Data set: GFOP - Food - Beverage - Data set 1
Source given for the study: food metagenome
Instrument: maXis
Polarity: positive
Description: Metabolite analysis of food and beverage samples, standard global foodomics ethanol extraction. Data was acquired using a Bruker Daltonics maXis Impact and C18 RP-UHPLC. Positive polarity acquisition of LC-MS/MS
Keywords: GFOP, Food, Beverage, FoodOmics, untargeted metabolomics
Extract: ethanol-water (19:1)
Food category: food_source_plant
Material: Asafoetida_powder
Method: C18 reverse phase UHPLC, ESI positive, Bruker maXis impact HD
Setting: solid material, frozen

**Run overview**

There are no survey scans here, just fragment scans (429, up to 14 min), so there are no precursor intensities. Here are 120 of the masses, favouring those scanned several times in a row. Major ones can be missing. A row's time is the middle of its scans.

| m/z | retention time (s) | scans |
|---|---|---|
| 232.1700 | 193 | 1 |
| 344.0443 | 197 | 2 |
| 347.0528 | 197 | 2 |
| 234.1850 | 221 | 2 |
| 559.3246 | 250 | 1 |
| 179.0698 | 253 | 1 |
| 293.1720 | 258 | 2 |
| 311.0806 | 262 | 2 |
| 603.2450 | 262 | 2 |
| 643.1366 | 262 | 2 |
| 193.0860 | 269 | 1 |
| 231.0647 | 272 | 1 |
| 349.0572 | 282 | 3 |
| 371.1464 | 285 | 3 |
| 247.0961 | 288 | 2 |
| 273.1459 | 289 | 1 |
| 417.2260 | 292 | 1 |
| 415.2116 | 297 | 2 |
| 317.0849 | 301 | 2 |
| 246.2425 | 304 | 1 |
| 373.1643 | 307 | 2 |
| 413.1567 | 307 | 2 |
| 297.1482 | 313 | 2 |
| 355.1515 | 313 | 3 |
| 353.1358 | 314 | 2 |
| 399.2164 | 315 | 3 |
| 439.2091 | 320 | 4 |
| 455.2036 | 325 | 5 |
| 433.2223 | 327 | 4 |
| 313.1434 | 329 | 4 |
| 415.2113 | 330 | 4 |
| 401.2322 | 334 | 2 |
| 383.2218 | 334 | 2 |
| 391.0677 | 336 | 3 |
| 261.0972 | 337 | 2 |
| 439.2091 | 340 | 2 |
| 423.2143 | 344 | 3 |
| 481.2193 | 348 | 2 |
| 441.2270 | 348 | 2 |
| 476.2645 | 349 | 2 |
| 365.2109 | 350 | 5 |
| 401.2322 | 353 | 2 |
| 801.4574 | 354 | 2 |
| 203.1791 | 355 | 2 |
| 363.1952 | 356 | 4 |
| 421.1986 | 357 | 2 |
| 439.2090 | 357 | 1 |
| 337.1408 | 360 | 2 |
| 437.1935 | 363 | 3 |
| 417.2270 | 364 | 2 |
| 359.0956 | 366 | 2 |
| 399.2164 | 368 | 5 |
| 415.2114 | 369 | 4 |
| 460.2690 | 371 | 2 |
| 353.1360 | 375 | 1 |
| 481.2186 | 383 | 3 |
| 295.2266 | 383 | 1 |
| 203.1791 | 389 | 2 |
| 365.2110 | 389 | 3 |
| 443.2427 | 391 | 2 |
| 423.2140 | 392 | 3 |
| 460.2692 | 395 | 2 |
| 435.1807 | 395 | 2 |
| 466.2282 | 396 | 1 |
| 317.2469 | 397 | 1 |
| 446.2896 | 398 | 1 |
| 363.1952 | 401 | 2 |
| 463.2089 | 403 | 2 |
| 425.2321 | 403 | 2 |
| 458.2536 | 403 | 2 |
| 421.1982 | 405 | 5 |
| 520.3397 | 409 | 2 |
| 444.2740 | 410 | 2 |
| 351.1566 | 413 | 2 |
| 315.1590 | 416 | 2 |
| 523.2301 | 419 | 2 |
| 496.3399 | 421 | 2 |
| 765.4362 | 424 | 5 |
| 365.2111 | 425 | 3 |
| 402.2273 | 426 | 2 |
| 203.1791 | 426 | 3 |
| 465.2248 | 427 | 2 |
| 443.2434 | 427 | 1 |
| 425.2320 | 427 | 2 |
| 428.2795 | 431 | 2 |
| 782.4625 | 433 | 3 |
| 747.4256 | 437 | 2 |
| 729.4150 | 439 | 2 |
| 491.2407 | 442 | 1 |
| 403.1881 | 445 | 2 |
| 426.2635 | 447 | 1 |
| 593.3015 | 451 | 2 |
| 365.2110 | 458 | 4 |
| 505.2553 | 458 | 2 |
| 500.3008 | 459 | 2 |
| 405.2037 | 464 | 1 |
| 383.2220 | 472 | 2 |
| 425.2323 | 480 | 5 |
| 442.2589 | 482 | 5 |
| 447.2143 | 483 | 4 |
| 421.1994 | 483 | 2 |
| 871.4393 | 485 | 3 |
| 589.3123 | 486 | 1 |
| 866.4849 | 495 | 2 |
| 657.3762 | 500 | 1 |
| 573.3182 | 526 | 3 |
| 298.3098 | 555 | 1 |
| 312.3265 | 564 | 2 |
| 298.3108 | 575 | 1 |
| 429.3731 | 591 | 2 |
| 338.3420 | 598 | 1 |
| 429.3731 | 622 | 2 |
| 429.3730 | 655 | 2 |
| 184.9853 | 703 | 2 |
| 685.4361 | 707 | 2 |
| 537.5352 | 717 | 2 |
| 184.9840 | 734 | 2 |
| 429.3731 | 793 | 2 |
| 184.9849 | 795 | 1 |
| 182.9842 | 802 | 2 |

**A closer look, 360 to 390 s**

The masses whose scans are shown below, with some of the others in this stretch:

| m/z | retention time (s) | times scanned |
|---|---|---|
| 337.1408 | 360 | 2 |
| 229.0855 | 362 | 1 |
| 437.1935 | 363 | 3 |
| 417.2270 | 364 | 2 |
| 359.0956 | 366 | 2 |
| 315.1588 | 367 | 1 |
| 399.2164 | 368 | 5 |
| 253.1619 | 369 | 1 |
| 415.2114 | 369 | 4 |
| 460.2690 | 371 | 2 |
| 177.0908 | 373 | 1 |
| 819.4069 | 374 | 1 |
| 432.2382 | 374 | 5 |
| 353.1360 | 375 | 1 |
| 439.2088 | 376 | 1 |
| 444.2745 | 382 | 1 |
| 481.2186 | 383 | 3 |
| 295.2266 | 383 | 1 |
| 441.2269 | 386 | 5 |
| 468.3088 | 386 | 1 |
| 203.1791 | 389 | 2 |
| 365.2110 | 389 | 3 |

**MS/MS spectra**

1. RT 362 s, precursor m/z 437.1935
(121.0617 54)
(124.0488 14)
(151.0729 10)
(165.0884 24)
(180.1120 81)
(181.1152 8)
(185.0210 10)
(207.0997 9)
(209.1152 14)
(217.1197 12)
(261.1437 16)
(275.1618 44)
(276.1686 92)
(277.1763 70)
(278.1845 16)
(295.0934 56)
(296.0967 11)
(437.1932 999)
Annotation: Likely formula C24H30O6 ([M+Na]+, ion C24H30NaO6+).
Fragment ions: 437.1932 C24H30NaO6+ precursor | 295.0934 C16H16NaO4+ loss of C8H14O2 | 275.1618 C15H24NaO3+ loss of C9H6O3 | 217.1197 C12H18NaO2+ | 209.1152 C10H18NaO3+ | 207.0997 C10H16NaO3+ | 185.0210 C9H6NaO3+ | 165.0884 C8H14NaO2+ | 151.0729 C7H12NaO2+ | 121.0617 C6H10NaO+

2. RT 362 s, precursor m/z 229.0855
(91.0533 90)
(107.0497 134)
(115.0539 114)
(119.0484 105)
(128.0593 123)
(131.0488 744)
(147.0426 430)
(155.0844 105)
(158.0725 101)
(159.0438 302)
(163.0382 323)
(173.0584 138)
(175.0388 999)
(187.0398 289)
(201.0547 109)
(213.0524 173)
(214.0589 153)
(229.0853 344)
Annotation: Likely formula C14H12O3 ([M+H]+, ion C14H13O3+).
Structure candidates for C14H12O3 [M+H]+, most likely first: Seselin, CC1(C)C=Cc2c(ccc3ccc(=O)oc23)O1 (0.18) | Xanthyletin, CC1(C)C=Cc2cc3ccc(=O)oc3cc2O1 (0.11) | not listed (0.71)
Fragment ions: 229.0853 C14H13O3+ precursor | 201.0547 C12H9O3+ loss of C2H4 | 175.0388 C10H7O3+ loss of C4H6 | 173.0584 C11H9O2+ loss of C3H4O | 159.0438 C10H7O2+ loss of C4H6O | 158.0725 C11H10O+• | 155.0844 C12H11+ loss of C2H2O3 | 131.0488 C9H7O+ loss of C5H6O2 | 119.0484 C8H7O+ loss of C6H6O2 | 115.0539 C9H7+ loss of C5H6O3 | 107.0497 C7H7O+ loss of C7H6O2 | 91.0533 C7H7+ loss of C7H6O3

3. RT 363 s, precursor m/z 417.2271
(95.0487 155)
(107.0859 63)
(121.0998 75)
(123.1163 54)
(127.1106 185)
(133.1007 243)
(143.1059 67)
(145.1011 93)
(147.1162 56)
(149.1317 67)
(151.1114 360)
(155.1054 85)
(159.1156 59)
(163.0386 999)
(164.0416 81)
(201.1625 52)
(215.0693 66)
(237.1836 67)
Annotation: The ion is C24H33O6+.
Fragment ions: 237.1836 C15H25O2+ loss of C9H8O4 | 215.0693 C13H11O3+ | 201.1625 C15H21+ | 159.1156 C12H15+ | 155.1054 C9H15O2+ | 151.1114 C10H15O+ | 149.1317 C11H17+ | 147.1162 C11H15+ | 145.1011 C11H13+ | 143.1059 C8H15O2+ | 127.1106 C8H15O+ | 123.1163 C9H15+ | 107.0859 C8H11+ | 95.0487 C6H7O+

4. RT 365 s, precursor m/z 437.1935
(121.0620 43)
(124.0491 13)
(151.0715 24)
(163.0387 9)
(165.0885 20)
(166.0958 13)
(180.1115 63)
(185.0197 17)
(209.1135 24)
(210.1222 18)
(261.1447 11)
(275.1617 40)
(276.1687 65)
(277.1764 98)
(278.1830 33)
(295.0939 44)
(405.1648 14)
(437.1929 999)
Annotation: Likely formula C24H30O6 ([M+Na]+, ion C24H30NaO6+).
Fragment ions: 437.1929 C24H30NaO6+ precursor | 295.0939 C16H16NaO4+ loss of C8H14O2 | 275.1617 C15H24NaO3+ loss of C9H6O3 | 261.1447 C14H22NaO3+ loss of C10H8O3 | 209.1135 C10H18NaO3+ | 185.0197 C9H6NaO3+ | 165.0885 C8H14NaO2+ | 121.0620 C6H10NaO+

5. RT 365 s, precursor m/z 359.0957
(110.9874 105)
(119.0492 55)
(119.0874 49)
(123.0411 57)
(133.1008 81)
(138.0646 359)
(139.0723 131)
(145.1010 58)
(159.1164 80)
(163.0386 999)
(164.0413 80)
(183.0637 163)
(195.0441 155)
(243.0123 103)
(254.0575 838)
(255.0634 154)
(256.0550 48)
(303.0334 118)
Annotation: Neutral losses: C4H8 to 303.0334, C6H8O6 to 183.0637. Small ions: 159.1164 C12H15+, 145.1010 C11H13+.

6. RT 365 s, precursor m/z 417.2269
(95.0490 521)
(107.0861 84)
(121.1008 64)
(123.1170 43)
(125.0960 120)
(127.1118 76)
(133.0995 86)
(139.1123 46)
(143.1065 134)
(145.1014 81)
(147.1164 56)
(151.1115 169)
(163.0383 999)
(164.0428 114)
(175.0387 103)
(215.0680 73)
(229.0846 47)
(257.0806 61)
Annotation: Likely formula C24H32O6 ([M+H]+, ion C24H33O6+).
Structure candidates for C24H32O6 [M+H]+, most likely first: CC(=CCOc1ccc2ccc(=O)oc2c1)CC=CC(C)(O)CCC(O)C(C)(C)O (0.13) | CC(=CC(O)CC(C)=CCOc1ccc2ccc(=O)oc2c1)CCC(O)C(C)(C)O (in silico) (0.04) | not listed (0.83)
Fragment ions: 257.0806 C15H13O4+ loss of C9H20O2 | 229.0846 C14H13O3+ loss of C10H20O3 | 175.0387 C10H7O3+ | 151.1115 C10H15O+ | 147.1164 C11H15+ | 145.1014 C11H13+ | 143.1065 C8H15O2+ | 139.1123 C9H15O+ | 127.1118 C8H15O+ | 125.0960 C8H13O+ | 123.1170 C9H15+ | 121.1008 C9H13+ | 107.0861 C8H11+ | 95.0490 C6H7O+

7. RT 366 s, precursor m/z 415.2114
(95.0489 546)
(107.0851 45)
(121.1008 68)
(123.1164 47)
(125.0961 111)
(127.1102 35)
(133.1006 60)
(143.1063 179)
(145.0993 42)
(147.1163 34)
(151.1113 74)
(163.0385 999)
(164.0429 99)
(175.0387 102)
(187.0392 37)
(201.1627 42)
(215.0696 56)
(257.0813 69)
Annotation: The ion is C24H31O6+.
Fragment ions: 215.0696 C13H11O3+ | 201.1627 C15H21+ | 175.0387 C10H7O3+ | 151.1113 C10H15O+ | 143.1063 C8H15O2+ | 125.0961 C8H13O+ | 123.1164 C9H15+ | 121.1008 C9H13+ | 107.0851 C8H11+ | 95.0489 C6H7O+

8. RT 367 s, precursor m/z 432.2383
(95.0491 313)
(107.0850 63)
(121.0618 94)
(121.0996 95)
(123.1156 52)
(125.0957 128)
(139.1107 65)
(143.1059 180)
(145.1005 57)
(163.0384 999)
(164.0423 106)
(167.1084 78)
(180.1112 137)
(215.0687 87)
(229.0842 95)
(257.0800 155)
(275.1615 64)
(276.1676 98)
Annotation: Likely formula C24H30O6 ([M+NH4]+, ion C24H34NO6+).
Fragment ions: 257.0800 C15H13O4+ loss of C9H21NO2 | 145.1005 C11H13+ | 143.1059 C8H15O2+ | 139.1107 C9H15O+ | 125.0957 C8H13O+ | 123.1156 C9H15+ | 107.0850 C8H11+ | 95.0491 C6H7O+

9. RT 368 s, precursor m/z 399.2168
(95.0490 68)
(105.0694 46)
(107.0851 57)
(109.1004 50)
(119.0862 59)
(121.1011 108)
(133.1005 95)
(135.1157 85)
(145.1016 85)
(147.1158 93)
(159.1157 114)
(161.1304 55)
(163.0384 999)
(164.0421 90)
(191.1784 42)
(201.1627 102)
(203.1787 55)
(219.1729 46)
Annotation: Likely formula C24H30O5 ([M+H]+, ion C24H31O5+). Likely class: Coumarins and derivatives.
Structure candidates for C24H30O5 [M+H]+, most likely first: Gumosin, CC1(O)C=CC2C(C)(C)C(O)CCC2(C)C1COc1ccc2ccc(=O)oc2c1 (0.05) | C=C(C)C(CCC(C)=CCCC(C)=CCOc1ccc2ccc(=O)oc2c1)OO (0.04) | CC(=CCCC(C)=CCOc1ccc2ccc(=O)oc2c1)CC=CC(C)(C)OO (0.04) | not listed (0.87)
Fragment ions: 219.1729 C15H23O+ loss of C9H8O4 | 203.1787 C15H23+ loss of C9H8O5 | 201.1627 C15H21+ loss of C9H10O5 | 191.1784 C14H23+ | 159.1157 C12H15+ | 147.1158 C11H15+ | 145.1016 C11H13+ | 135.1157 C10H15+ | 121.1011 C9H13+ | 119.0862 C9H11+ | 109.1004 C8H13+ | 107.0851 C8H11+ | 105.0694 C8H9+ | 95.0490 C6H7O+

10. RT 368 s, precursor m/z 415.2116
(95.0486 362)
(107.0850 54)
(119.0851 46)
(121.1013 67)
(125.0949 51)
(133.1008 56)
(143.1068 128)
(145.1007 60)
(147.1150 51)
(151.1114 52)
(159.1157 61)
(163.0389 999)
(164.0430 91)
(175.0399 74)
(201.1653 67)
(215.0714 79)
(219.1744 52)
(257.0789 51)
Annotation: Appears at about the same time as scan 8, and together they fit one molecule, C24H30O6, as [M+NH4]+ there and [M+H]+ here. The ion is then C24H31O6+.
Fragment ions: 219.1744 C15H23O+ loss of C9H8O5 | 159.1157 C12H15+ | 151.1114 C10H15O+ | 145.1007 C11H13+ | 143.1068 C8H15O2+ | 125.0949 C8H13O+ | 121.1013 C9H13+ | 119.0851 C9H11+ | 107.0850 C8H11+ | 95.0486 C6H7O+

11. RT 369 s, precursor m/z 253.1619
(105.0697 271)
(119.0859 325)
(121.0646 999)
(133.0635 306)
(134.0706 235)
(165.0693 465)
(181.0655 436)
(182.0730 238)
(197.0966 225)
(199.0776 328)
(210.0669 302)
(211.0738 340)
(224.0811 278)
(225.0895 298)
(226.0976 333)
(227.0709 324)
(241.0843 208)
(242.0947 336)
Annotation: Small ions: 121.0646 C8H9O+, 105.0697 C8H9+.

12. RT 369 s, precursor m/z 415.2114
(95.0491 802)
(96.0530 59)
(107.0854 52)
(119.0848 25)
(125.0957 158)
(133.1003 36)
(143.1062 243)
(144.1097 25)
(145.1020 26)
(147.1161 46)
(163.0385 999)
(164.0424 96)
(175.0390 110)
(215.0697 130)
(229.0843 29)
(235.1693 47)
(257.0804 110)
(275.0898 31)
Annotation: Elutes with scan 8, and together they fit one molecule, C24H30O6, as [M+NH4]+ there and [M+H]+ here. The ion is then C24H31O6+.
Fragment ions: 257.0804 C15H13O4+ loss of C9H18O2 | 235.1693 C15H23O2+ loss of C9H8O4 | 215.0697 C13H11O3+ | 175.0390 C10H7O3+ | 147.1161 C11H15+ | 143.1062 C8H15O2+ | 125.0957 C8H13O+ | 107.0854 C8H11+ | 95.0491 C6H7O+

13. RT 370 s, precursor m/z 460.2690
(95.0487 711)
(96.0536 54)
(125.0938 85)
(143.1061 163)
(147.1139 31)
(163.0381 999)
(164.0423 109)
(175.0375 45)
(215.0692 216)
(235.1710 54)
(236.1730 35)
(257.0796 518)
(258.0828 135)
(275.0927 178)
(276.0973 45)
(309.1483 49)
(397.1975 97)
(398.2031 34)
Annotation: Likely formula C26H34O6 ([M+NH4]+, ion C26H38NO6+).
Fragment ions: 257.0796 C15H13O4+ | 215.0692 C13H11O3+ | 143.1061 C8H15O2+ | 95.0487 C6H7O+

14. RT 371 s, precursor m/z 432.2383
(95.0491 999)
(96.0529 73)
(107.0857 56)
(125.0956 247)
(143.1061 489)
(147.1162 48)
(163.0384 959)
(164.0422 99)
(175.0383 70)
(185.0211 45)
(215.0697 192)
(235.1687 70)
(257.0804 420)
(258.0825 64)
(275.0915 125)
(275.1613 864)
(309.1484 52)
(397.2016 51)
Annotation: Likely formula C24H30O6 ([M+NH4]+, ion C24H34NO6+).
Fragment ions: 275.0915 C15H15O5+ loss of C9H19NO | 257.0804 C15H13O4+ loss of C9H21NO2 | 235.1687 C15H23O2+ loss of C9H11NO4 | 215.0697 C13H11O3+ | 175.0383 C10H7O3+ | 147.1162 C11H15+ | 143.1061 C8H15O2+ | 125.0956 C8H13O+ | 107.0857 C8H11+ | 95.0491 C6H7O+

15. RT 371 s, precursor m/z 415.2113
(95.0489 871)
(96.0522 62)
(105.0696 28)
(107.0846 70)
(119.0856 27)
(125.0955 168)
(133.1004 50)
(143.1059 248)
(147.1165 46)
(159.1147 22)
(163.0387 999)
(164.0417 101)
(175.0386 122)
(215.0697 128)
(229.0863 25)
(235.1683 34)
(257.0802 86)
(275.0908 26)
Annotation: Elutes with scan 8, and together they fit one molecule, C24H30O6, as [M+NH4]+ there and [M+H]+ here. That would make the ion C24H31O6+.
Fragment ions: 257.0802 C15H13O4+ loss of C9H18O2 | 215.0697 C13H11O3+ | 175.0386 C10H7O3+ | 147.1165 C11H15+ | 143.1059 C8H15O2+ | 125.0955 C8H13O+ | 107.0846 C8H11+ | 95.0489 C6H7O+

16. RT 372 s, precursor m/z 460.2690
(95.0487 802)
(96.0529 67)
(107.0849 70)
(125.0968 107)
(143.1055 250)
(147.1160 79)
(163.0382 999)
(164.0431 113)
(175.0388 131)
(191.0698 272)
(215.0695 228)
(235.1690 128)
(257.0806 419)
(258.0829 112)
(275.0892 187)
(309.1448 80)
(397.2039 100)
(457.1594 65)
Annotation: Likely formula C26H34O6 ([M+NH4]+, ion C26H38NO6+).
Fragment ions: 257.0806 C15H13O4+ | 235.1690 C15H23O2+ | 215.0695 C13H11O3+ | 191.0698 C11H11O3+ | 175.0388 C10H7O3+ | 147.1160 C11H15+ | 143.1055 C8H15O2+ | 107.0849 C8H11+ | 95.0487 C6H7O+

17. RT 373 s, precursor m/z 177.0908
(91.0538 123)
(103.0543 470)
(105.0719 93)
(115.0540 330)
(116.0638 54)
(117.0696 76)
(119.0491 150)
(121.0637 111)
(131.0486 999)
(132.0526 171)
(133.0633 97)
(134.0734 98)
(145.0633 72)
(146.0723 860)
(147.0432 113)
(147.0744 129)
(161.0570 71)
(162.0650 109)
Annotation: The ion is C11H13O2+.
Fragment ions: 147.0432 C9H7O2+ loss of C2H6 | 146.0723 C10H10O+• | 131.0486 C9H7O+ loss of C2H6O | 121.0637 C8H9O+ loss of C3H4O | 119.0491 C8H7O+ loss of C3H6O | 117.0696 C9H9+ loss of C2H4O2 | 115.0540 C9H7+ loss of C2H6O2 | 103.0543 C8H7+ loss of C3H6O2 | 91.0538 C7H7+ loss of C4H6O2

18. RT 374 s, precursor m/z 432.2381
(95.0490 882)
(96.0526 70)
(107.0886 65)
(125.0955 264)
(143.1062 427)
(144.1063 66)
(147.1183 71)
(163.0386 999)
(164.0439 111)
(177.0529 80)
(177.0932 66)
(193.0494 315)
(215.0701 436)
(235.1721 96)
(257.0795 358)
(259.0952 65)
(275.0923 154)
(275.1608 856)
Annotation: Likely formula C24H30O6 ([M+NH4]+, ion C24H34NO6+).
Fragment ions: 259.0952 C15H15O4+ loss of C9H19NO2 | 257.0795 C15H13O4+ loss of C9H21NO2 | 215.0701 C13H11O3+ | 193.0494 C10H9O4+ | 143.1062 C8H15O2+ | 125.0955 C8H13O+ | 95.0490 C6H7O+

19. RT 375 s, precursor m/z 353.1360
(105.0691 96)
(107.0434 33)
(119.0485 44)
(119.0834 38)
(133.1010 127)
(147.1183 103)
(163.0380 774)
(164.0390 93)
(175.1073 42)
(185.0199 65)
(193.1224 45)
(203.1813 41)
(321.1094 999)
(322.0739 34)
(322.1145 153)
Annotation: Best ion formula, uncertain: C19H22NaO5+.
Fragment ions: 321.1094 C18H18NaO4+ loss of CH4O | 193.1224 C12H17O2+ loss of C7H5NaO3 | 185.0199 C9H6NaO3+ loss of C10H16O2 | 119.0485 C8H7O+ | 105.0691 C8H9+

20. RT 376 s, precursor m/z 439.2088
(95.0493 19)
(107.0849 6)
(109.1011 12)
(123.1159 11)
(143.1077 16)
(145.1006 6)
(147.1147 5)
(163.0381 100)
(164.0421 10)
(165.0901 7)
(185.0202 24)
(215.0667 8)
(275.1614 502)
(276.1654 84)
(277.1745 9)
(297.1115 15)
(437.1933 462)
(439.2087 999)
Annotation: Likely formula C24H32O6 ([M+Na]+, ion C24H32NaO6+).
Fragment ions: 439.2087 C24H32NaO6+ precursor | 275.1614 C15H24NaO3+ loss of C9H8O3 | 185.0202 C9H6NaO3+

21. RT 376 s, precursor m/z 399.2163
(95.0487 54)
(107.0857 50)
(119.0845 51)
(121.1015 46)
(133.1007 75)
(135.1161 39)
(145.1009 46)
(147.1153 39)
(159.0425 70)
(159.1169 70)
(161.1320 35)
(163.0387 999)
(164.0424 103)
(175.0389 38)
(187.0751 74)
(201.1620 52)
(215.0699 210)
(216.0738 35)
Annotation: Likely formula C24H30O5 ([M+H]+, ion C24H31O5+). Likely class: Coumarins and derivatives.
Structure candidates for C24H30O5 [M+H]+, most likely first: Gumosin, CC1(O)C=CC2C(C)(C)C(O)CCC2(C)C1COc1ccc2ccc(=O)oc2c1 (0.05) | C=C(C)C(CCC(C)=CCCC(C)=CCOc1ccc2ccc(=O)oc2c1)OO (0.04) | CC(=CCCC(C)=CCOc1ccc2ccc(=O)oc2c1)CC=CC(C)(C)OO (0.04) | not listed (0.87)
Fragment ions: 215.0699 C13H11O3+ loss of C11H20O2 | 187.0751 C12H11O2+ | 159.1169 C12H15+ | 145.1009 C11H13+ | 121.1015 C9H13+ | 119.0845 C9H11+ | 107.0857 C8H11+ | 95.0487 C6H7O+

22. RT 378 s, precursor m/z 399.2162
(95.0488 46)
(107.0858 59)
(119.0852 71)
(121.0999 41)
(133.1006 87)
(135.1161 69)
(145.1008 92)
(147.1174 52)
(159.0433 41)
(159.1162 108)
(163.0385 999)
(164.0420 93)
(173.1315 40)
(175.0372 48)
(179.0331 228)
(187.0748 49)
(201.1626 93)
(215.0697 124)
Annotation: Likely formula C24H30O5 ([M+H]+, ion C24H31O5+). Likely class: Coumarins and derivatives.
Structure candidates for C24H30O5 [M+H]+, most likely first: Gumosin, CC1(O)C=CC2C(C)(C)C(O)CCC2(C)C1COc1ccc2ccc(=O)oc2c1 (0.05) | C=C(C)C(CCC(C)=CCCC(C)=CCOc1ccc2ccc(=O)oc2c1)OO (0.04) | CC(=CCCC(C)=CCOc1ccc2ccc(=O)oc2c1)CC=CC(C)(C)OO (0.04) | not listed (0.87)
Fragment ions: 215.0697 C13H11O3+ loss of C11H20O2 | 201.1626 C15H21+ loss of C9H10O5 | 187.0748 C12H11O2+ | 179.0331 C9H7O4+ | 173.1315 C13H17+ | 159.1162 C12H15+ | 159.0433 C10H7O2+ | 147.1174 C11H15+ | 145.1008 C11H13+ | 135.1161 C10H15+ | 121.0999 C9H13+ | 119.0852 C9H11+ | 107.0858 C8H11+ | 95.0488 C6H7O+

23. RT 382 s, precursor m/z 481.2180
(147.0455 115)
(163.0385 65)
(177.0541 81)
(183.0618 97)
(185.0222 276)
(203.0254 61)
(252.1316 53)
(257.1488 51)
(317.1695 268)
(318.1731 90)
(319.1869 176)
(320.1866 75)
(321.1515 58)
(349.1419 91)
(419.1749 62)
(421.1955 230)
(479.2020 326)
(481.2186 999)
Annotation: Best ion formula, uncertain: C26H34NaO7+. A better scan would help confirm this.

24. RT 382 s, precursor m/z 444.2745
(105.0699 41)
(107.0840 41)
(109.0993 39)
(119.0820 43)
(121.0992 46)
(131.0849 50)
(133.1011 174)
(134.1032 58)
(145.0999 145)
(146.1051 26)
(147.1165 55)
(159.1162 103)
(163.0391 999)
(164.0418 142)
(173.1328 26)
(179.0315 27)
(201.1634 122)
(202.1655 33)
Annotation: Likely formula C26H34O5 ([M+NH4]+, ion C26H38NO5+).
Fragment ions: 201.1634 C15H21+ | 159.1162 C12H15+ | 147.1165 C11H15+ | 145.0999 C11H13+ | 131.0849 C10H11+ | 105.0699 C8H9+

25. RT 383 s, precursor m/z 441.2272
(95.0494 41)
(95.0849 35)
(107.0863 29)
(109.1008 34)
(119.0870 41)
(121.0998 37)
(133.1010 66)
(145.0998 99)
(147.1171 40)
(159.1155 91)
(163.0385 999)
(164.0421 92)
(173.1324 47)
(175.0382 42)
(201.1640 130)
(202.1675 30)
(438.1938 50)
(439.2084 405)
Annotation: Likely formula C26H32O6 ([M+H]+, ion C26H33O6+).
Fragment ions: 201.1640 C15H21+ | 175.0382 C10H7O3+ | 173.1324 C13H17+ | 159.1155 C12H15+ | 147.1171 C11H15+ | 95.0494 C6H7O+

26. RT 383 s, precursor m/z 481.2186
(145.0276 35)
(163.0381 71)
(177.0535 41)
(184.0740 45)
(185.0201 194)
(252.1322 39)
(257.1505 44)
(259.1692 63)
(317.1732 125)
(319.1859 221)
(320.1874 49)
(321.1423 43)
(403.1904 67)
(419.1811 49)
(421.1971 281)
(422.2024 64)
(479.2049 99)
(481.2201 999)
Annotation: Best ion formula, uncertain: C26H34NaO7+. A better scan would help confirm this.
Fragment ions: 481.2201 C26H34NaO7+ precursor | 421.1971 C24H30NaO5+ loss of C2H4O2 | 419.1811 C24H28NaO5+ loss of C2H6O2 | 403.1904 C26H27O4+ | 317.1732 C19H25O4+ loss of C7H9NaO3 | 259.1692 C17H23O2+ | 257.1505 C15H22NaO2+ | 185.0201 C9H6NaO3+ | 177.0535 C10H9O3+ | 145.0276 C9H5O2+

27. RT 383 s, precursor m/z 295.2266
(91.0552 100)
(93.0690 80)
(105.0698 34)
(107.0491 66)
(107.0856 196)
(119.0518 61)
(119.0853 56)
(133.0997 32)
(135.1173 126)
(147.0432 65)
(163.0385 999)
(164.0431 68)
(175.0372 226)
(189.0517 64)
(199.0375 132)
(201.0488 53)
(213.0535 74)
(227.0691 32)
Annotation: Best ion formula, uncertain: C18H31O3+. Much of the strong signal is not assigned to this ion.

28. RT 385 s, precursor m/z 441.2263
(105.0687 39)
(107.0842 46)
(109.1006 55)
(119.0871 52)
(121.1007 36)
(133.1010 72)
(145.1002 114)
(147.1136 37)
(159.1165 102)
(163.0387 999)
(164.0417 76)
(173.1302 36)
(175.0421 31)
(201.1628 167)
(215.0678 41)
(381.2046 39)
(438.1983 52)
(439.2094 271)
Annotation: Likely formula C26H32O6 ([M+H]+, ion C26H33O6+).
Fragment ions: 201.1628 C15H21+ | 159.1165 C12H15+ | 145.1002 C11H13+ | 109.1006 C8H13+

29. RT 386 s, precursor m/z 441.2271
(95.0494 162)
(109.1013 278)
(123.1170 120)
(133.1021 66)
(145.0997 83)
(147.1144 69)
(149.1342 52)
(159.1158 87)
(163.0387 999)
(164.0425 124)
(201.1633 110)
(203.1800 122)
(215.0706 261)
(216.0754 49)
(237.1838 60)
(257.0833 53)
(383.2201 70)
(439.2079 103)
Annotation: Likely formula C26H32O6 ([M+H]+, ion C26H33O6+).
Fragment ions: 383.2201 C24H31O4+ loss of C2H2O2 | 237.1838 C15H25O2+ | 215.0706 C13H11O3+ | 201.1633 C15H21+ | 159.1158 C12H15+ | 123.1170 C9H15+ | 109.1013 C8H13+ | 95.0494 C6H7O+

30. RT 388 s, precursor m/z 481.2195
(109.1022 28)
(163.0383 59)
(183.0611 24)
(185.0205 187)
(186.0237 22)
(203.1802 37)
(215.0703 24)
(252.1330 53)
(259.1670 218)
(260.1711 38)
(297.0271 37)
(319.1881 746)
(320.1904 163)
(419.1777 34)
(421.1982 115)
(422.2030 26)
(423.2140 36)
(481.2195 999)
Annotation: Likely formula C26H34O7 ([M+Na]+, ion C26H34NaO7+).
Fragment ions: 481.2195 C26H34NaO7+ precursor | 423.2140 C24H32NaO5+ loss of C2H2O2 | 421.1982 C24H30NaO5+ loss of C2H4O2 | 319.1881 C17H28NaO4+ loss of C9H6O3 | 259.1670 C15H24NaO2+ | 185.0205 C9H6NaO3+

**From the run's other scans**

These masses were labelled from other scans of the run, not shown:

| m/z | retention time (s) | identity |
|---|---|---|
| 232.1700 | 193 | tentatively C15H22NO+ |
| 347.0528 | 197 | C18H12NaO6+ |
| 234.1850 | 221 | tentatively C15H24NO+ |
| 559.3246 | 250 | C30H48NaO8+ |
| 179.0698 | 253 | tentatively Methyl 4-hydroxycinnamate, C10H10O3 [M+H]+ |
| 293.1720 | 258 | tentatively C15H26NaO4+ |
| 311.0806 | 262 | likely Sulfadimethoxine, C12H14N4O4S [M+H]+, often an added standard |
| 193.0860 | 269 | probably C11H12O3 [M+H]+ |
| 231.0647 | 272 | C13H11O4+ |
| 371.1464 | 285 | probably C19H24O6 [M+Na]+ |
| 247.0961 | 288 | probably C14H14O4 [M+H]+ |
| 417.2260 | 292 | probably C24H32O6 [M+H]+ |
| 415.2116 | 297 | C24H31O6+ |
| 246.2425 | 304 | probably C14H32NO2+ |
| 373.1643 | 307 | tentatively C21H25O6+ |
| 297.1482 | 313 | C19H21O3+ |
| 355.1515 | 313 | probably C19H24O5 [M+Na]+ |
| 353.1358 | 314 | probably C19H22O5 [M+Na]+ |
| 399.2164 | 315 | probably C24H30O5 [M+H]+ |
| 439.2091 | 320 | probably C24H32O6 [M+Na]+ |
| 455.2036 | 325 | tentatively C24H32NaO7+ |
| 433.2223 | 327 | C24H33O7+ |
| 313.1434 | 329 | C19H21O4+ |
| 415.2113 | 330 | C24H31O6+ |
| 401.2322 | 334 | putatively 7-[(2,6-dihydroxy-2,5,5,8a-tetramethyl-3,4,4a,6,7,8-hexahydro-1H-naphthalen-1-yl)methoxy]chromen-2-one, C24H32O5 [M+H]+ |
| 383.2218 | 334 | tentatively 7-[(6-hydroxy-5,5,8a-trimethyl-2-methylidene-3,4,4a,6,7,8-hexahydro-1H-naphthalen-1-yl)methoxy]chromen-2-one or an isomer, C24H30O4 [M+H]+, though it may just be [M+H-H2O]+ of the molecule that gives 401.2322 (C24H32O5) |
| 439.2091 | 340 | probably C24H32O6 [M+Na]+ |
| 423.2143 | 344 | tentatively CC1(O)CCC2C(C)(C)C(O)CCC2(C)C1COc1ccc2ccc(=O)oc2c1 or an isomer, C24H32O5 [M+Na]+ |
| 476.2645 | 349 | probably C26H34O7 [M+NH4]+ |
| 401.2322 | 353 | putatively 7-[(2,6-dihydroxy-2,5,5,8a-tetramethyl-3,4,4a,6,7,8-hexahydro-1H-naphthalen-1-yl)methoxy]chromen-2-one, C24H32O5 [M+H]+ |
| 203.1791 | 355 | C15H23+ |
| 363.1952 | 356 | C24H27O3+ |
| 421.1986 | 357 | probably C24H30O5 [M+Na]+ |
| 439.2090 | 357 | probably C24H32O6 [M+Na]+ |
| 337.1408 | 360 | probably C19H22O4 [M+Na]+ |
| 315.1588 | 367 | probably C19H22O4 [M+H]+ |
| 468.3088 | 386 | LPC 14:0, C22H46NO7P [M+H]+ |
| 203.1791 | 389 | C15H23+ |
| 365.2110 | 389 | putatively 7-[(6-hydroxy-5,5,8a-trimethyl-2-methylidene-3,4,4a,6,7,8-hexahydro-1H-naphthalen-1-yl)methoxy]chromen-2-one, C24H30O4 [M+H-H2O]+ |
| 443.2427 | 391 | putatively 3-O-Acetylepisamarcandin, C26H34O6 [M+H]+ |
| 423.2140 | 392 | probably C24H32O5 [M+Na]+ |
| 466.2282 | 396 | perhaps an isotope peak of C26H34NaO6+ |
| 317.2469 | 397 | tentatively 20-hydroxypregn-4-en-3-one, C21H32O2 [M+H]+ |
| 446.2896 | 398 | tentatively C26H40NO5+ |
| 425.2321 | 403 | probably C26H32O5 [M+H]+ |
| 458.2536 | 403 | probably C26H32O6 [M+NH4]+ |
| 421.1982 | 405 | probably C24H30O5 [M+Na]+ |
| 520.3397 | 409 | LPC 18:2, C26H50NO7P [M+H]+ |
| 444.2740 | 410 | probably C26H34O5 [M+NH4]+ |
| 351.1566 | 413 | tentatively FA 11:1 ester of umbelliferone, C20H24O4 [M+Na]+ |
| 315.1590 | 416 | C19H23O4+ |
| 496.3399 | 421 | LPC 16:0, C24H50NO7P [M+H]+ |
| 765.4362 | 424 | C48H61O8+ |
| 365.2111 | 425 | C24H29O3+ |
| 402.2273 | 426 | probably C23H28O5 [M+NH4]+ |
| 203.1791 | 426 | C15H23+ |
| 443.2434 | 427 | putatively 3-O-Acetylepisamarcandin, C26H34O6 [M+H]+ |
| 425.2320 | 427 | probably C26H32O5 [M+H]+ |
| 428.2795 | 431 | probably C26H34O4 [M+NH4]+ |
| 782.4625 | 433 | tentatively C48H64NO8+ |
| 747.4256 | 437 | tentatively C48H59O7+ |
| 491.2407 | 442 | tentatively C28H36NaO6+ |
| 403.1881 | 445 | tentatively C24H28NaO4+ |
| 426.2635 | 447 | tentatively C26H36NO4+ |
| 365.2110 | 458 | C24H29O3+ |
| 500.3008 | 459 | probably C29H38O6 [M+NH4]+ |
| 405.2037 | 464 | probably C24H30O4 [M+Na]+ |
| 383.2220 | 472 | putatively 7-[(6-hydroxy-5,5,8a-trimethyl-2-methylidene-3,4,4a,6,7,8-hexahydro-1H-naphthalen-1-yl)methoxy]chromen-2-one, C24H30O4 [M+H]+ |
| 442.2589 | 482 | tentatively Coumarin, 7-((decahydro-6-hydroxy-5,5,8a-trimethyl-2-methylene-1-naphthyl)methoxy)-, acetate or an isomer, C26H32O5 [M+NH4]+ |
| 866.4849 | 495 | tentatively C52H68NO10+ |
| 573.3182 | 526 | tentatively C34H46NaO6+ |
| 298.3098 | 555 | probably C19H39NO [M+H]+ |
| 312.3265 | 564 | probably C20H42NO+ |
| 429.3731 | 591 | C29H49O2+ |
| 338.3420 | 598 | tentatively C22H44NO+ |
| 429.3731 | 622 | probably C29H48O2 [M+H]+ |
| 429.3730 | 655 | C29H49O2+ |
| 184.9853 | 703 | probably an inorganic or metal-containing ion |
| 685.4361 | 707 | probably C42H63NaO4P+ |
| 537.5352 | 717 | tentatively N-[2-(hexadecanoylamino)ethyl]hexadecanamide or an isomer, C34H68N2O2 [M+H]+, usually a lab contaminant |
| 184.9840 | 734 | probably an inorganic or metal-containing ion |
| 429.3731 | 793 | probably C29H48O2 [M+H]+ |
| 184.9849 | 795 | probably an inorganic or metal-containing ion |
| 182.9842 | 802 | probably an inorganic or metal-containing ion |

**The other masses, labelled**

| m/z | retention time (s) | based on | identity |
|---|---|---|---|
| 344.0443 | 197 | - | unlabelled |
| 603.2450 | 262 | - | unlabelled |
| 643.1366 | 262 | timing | probably [2M+Na]+ of the molecule that gives 311.0806 (likely Sulfadimethoxine), often an added standard |
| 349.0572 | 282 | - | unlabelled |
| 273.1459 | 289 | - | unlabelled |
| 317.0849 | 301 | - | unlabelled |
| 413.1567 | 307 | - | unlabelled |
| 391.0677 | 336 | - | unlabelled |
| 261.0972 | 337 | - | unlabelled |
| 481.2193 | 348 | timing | probably [M+Na]+ of the molecule that gives 476.2645 (C26H34O7) |
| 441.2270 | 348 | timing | probably [M+H-H2O]+ of the molecule that gives 476.2645 (C26H34O7) |
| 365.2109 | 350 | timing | probably [M+H-2H2O]+ of the molecule that gives 401.2322 (C24H32O5) |
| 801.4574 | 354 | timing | probably [2M+H]+ of the molecule that gives 401.2322 (C24H32O5) |
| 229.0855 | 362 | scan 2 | probably C14H12O3 [M+H]+ |
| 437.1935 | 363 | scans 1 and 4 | probably C24H30O6 [M+Na]+ |
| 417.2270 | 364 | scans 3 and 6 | probably C24H32O6 [M+H]+ |
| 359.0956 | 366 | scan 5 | unlabelled |
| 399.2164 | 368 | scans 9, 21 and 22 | probably C24H30O5 [M+H]+ |
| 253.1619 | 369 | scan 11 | unlabelled |
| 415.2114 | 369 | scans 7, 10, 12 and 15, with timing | probably [M+H]+ of the molecule that gives 432.2382 (C24H30O6) |
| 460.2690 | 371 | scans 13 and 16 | probably C26H34O6 [M+NH4]+ |
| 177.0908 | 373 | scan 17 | C11H13O2+ |
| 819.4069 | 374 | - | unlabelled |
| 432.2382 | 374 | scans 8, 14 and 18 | probably C24H30O6 [M+NH4]+ |
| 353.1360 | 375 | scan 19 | tentatively C19H22NaO5+ |
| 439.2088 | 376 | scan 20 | probably C24H32O6 [M+Na]+ |
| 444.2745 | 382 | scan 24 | probably C26H34O5 [M+NH4]+ |
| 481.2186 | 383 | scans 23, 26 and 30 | probably C26H34O7 [M+Na]+ |
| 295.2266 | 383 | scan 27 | tentatively C18H31O3+ (the spectrum may be mixed) |
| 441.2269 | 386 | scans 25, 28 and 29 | probably C26H32O6 [M+H]+ |
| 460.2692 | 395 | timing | probably [M+NH4]+ of the molecule that gives 443.2427 (putatively 3-O-Acetylepisamarcandin) |
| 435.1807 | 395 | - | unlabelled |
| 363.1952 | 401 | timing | probably [M+H-2H2O]+ of the molecule that gives 421.1982 (C24H30O5) |
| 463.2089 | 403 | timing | probably [M+Na]+ of the molecule that gives 458.2536 (C26H32O6) |
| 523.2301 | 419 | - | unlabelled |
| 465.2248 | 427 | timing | probably [M+Na]+ of the molecule that gives 443.2434 (putatively 3-O-Acetylepisamarcandin) |
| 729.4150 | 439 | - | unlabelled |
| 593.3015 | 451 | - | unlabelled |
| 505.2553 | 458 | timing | probably [M+Na]+ of the molecule that gives 500.3008 (C29H38O6) |
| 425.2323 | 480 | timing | probably [M+H]+ of the molecule that gives 442.2589 (C26H32O5) |
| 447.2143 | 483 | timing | probably [M+Na]+ of the molecule that gives 442.2589 (C26H32O5) |
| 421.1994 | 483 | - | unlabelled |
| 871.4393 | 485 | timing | probably [2M+Na]+ of the molecule that gives 442.2589 (C26H32O5) |
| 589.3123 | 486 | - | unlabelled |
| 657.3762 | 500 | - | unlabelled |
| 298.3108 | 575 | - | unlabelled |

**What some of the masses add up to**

- At 262 s, 2 masses probably come from one molecule, likely Sulfadimethoxine (C12H14N4O4S), often an added standard: 311.0806 [M+H]+ and 643.1366 [2M+Na]+.
- At 349 s, 3 masses probably come from one molecule, C26H34O7: 476.2645 [M+NH4]+, 481.2193 [M+Na]+ and 441.2270 [M+H-H2O]+.
- At 353 s, 3 masses probably come from one molecule, putatively 7-[(2,6-dihydroxy-2,5,5,8a-tetramethyl-3,4,4a,6,7,8-hexahydro-1H-naphthalen-1-yl)methoxy]chromen-2-one (C24H32O5): 401.2322 [M+H]+, 365.2109 [M+H-2H2O]+ and 801.4574 [2M+H]+.
- At 374 s, 2 masses probably come from one molecule, C24H30O6: 432.2382 [M+NH4]+ and 415.2114 [M+H]+.
- At 391 s, 2 masses probably come from one molecule, putatively 3-O-Acetylepisamarcandin (C26H34O6): 443.2427 [M+H]+ and 460.2692 [M+NH4]+.
- At 403 s, 2 masses probably come from one molecule, C26H32O6: 458.2536 [M+NH4]+ and 463.2089 [M+Na]+.
- At 405 s, 2 masses probably come from one molecule, C24H30O5: 421.1982 [M+Na]+ and 363.1952 [M+H-2H2O]+.
- At 427 s, 2 masses probably come from one molecule, putatively 3-O-Acetylepisamarcandin (C26H34O6): 443.2434 [M+H]+ and 465.2248 [M+Na]+.
- At 459 s, 2 masses probably come from one molecule, C29H38O6: 500.3008 [M+NH4]+ and 505.2553 [M+Na]+.
- At 482 s, 4 masses probably come from one molecule, tentatively Coumarin, 7-((decahydro-6-hydroxy-5,5,8a-trimethyl-2-methylene-1-naphthyl)methoxy)-, acetate or an isomer (C26H32O5): 442.2589 [M+NH4]+, 425.2323 [M+H]+, 447.2143 [M+Na]+ and 871.4393 [2M+Na]+.